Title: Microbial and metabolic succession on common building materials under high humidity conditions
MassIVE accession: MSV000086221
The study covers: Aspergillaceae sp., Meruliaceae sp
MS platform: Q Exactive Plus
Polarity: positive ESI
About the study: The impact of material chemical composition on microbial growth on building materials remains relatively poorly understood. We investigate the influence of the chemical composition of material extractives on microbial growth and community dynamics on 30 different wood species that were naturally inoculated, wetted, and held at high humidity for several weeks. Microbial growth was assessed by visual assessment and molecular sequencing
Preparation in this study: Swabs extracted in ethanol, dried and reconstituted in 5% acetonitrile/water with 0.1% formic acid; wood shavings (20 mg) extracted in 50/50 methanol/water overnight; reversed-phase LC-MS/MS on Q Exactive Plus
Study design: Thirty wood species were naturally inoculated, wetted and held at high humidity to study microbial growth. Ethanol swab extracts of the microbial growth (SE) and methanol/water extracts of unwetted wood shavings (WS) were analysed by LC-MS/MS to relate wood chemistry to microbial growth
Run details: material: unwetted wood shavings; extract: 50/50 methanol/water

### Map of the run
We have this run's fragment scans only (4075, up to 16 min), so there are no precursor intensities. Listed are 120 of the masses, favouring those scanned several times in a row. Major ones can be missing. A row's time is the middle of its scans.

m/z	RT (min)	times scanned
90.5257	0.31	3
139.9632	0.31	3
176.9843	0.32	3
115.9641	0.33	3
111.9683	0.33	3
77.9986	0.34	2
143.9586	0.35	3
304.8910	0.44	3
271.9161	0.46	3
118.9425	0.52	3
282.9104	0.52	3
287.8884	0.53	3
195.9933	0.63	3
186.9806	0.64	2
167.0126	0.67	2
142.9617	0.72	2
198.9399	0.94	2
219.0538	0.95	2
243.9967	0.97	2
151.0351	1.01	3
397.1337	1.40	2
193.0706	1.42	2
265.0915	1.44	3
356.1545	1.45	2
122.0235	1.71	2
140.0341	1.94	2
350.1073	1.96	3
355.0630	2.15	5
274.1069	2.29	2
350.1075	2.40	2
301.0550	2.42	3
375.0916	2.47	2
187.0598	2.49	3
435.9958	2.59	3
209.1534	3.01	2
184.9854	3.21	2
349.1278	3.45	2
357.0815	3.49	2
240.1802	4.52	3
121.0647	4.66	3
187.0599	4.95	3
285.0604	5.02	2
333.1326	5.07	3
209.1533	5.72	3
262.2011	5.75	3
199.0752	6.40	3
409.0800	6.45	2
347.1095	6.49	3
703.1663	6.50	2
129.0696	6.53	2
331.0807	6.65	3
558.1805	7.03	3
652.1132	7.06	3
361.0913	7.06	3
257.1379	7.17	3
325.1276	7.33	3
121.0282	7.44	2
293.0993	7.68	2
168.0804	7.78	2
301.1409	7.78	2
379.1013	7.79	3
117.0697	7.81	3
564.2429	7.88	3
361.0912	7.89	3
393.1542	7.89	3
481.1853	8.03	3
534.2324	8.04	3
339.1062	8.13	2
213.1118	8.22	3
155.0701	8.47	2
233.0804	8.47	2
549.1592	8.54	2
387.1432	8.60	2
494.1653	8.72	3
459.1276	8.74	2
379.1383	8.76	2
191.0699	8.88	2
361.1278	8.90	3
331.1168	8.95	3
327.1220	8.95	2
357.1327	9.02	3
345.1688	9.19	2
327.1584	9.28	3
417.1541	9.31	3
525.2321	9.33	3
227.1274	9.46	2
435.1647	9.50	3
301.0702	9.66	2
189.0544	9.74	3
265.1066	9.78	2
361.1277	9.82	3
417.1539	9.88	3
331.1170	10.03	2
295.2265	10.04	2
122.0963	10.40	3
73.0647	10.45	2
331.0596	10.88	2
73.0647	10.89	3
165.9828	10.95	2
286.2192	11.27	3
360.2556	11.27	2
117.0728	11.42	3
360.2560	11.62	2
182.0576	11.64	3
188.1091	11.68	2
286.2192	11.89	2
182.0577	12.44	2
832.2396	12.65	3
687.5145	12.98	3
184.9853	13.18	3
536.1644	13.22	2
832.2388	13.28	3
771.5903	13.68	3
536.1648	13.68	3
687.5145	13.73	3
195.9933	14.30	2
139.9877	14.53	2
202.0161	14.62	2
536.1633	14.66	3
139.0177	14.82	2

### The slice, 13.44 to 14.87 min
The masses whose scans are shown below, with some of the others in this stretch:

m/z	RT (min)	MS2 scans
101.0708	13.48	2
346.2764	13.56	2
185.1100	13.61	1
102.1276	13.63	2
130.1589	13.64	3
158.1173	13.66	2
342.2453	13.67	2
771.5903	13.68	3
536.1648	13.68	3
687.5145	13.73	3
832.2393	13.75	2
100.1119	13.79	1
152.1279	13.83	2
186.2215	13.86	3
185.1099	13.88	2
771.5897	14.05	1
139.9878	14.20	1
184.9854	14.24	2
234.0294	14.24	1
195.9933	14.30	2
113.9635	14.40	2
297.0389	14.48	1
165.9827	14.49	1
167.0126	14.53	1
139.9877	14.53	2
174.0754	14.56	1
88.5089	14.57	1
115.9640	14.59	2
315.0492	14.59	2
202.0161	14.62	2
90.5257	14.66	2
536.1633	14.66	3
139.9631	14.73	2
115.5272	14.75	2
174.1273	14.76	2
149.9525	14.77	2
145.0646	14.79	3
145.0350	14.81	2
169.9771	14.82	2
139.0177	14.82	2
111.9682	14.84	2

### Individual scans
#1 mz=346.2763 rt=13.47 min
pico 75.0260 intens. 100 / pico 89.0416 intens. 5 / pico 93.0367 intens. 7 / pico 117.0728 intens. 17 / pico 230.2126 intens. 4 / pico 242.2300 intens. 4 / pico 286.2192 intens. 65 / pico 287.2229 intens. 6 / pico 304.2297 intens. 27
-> Neutral losses: C3H6 to 304.2297. Ranked ion formulas (unconfirmed): C19H40NO2S+, score 0.39. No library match.

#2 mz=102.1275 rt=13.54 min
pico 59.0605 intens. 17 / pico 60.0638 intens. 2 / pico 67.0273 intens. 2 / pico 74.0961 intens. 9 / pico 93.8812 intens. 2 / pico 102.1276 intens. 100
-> C6H16N+; most likely C6H15N as [M+H]+. No structure assigned.

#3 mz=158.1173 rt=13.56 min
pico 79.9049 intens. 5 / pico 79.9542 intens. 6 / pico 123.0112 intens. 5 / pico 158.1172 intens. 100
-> Best ion formula, uncertain: C8H16NO2+.

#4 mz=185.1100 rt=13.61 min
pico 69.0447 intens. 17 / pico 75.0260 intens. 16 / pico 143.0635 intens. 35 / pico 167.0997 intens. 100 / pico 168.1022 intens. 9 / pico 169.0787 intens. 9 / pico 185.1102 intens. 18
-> Neutral losses: H2O to 167.0997, C3H6 to 143.0635. Low-mass fragments fit 69.0447 C3H5N2+. Formula: undetermined. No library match.

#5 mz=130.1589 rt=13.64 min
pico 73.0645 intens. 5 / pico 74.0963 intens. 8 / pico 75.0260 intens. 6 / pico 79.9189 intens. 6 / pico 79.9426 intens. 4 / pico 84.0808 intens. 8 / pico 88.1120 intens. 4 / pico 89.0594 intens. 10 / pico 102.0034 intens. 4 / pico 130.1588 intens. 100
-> The ion is C8H20N+.

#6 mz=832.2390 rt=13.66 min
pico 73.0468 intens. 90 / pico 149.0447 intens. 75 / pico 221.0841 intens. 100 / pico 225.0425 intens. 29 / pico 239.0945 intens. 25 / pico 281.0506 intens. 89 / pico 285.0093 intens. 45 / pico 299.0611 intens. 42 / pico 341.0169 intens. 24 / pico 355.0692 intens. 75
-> Low-mass fragments fit 149.0447 C5H9O5+. Formula: undetermined. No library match.

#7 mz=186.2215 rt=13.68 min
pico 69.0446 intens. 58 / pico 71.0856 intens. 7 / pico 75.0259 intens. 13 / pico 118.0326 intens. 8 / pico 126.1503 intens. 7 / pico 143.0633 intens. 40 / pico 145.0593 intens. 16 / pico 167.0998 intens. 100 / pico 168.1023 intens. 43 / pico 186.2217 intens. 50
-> Best ion formula, uncertain: C12H28N+. This scan alone may not settle the call. Some main peaks are unassigned, so the spectrum may be mixed.

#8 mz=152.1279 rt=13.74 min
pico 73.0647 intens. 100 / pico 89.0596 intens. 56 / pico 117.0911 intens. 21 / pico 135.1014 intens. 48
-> [M+NH4]+ of C6H14O3, probably 2-(2-Ethoxyethoxy)ethanol, CCOCCOCCO. Confidence 0.80. Likely class: Organooxygen compounds.
Candidates for C6H14O3 [M+NH4]+, with the chance of each:
2-(2-Ethoxyethoxy)ethanol, CCOCCOCCO 80%
something else 20%
Assigned peaks:
135.1014 C6H15O3+
117.0911 C6H13O2+
89.0596 C4H9O2+
73.0647 C4H9O+ from *CCOCC

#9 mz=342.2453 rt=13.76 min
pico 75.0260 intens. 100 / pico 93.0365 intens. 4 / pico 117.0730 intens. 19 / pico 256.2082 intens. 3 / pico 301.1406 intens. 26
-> Ranked ion formulas (unconfirmed): C19H36NO2S+, score 0.67. Top candidate: [M+H]+ of C19H35NO2S. If C19H36NO2S+: peaks explained: 117.0730 C6H13S+, 93.0365 C3H9OS+, 75.0260 C3H7S+. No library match.

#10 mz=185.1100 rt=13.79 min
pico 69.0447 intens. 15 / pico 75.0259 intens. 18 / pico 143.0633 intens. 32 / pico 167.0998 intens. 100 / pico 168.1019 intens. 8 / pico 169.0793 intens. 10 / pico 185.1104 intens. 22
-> Neutral losses: H2O to 167.0998, C3H6 to 143.0633. Low-mass fragments fit 69.0447 C3H5N2+. Formula: undetermined. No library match.

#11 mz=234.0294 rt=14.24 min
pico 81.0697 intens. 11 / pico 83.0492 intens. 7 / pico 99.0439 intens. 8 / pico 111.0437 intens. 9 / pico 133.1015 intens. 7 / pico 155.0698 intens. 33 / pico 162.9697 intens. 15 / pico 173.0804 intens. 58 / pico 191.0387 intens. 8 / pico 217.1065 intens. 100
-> Low-mass fragments fit 155.0698 C8H11O3+, 83.0492 C5H7O+. Formula: undetermined. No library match.

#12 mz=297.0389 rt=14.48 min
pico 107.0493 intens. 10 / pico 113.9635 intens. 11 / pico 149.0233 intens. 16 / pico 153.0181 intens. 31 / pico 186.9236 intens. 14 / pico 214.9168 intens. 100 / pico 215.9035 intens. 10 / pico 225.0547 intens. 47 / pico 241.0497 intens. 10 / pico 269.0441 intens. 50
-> Best ion formula, uncertain: C16H9O6+.

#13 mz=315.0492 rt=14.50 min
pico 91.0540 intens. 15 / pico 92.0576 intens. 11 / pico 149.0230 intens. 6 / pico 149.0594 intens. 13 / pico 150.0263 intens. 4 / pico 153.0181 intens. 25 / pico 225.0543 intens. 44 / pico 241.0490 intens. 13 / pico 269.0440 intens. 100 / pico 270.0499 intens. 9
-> C16H11O7+; most likely C16H10O7 as [M+H]+. No structure assigned. Confidence 0.86.
Assigned peaks:
269.0440 C15H9O5+
241.0490 C14H9O4+
225.0543 C14H9O3+
153.0181 C7H5O4+
149.0230 C8H5O3+

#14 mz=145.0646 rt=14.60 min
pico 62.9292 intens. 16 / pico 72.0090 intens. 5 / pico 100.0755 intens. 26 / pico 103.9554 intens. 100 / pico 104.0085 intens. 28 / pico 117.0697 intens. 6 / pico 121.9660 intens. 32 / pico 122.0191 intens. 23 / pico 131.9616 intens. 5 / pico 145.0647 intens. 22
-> The ion is C10H9O+. This ion alone may not settle the call. Some main peaks are unassigned, so the spectrum may be mixed.

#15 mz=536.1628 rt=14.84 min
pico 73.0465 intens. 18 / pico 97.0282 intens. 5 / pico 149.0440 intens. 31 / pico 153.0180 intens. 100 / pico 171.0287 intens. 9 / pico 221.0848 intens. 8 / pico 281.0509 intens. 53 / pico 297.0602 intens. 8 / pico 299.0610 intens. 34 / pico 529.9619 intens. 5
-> Low-mass fragments fit 171.0287 C7H7O5+, 149.0440 C5H9O5+, 97.0282 C5H5O2+. Formula: undetermined. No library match.

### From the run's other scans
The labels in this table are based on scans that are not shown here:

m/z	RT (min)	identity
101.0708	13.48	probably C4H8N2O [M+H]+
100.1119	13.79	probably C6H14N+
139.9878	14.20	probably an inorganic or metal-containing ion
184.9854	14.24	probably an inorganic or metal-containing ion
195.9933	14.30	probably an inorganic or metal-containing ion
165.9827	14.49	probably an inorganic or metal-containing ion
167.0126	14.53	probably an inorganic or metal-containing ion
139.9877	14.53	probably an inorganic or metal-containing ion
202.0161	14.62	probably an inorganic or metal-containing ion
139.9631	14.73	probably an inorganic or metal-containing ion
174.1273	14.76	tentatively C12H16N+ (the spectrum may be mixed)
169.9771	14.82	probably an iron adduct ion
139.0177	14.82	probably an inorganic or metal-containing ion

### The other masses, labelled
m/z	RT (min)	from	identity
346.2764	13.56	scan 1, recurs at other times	unknown (perhaps background, or a peak's tail)
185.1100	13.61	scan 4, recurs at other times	unknown (perhaps background, or a peak's tail)
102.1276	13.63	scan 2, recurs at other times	probably C6H15N [M+H]+ (perhaps background, or a peak's tail)
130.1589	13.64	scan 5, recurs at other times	probably C8H20N+ (perhaps background, or a peak's tail)
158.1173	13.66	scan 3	tentatively C8H16NO2+
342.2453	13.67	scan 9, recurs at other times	unknown (perhaps background, or a peak's tail)
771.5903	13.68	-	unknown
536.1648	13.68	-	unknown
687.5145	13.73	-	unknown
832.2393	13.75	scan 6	unknown
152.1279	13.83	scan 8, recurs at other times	likely 2-(2-Ethoxyethoxy)ethanol, C6H14O3 [M+NH4]+, usually a lab contaminant (perhaps background, or a peak's tail)
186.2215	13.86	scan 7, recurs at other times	tentatively C12H28N+ (the spectrum may be mixed) (perhaps background, or a peak's tail)
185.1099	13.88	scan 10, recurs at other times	unknown (perhaps background, or a peak's tail)
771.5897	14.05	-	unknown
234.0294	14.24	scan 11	unknown
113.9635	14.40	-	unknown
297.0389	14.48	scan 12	tentatively C16H9O6+
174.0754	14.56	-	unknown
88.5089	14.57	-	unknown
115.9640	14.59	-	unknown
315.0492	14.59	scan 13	probably C16H10O7 [M+H]+
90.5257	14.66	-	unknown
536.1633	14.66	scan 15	unknown
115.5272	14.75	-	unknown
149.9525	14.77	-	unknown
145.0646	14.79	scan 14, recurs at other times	probably C10H9O+ (the spectrum may be mixed) (perhaps background, or a peak's tail)
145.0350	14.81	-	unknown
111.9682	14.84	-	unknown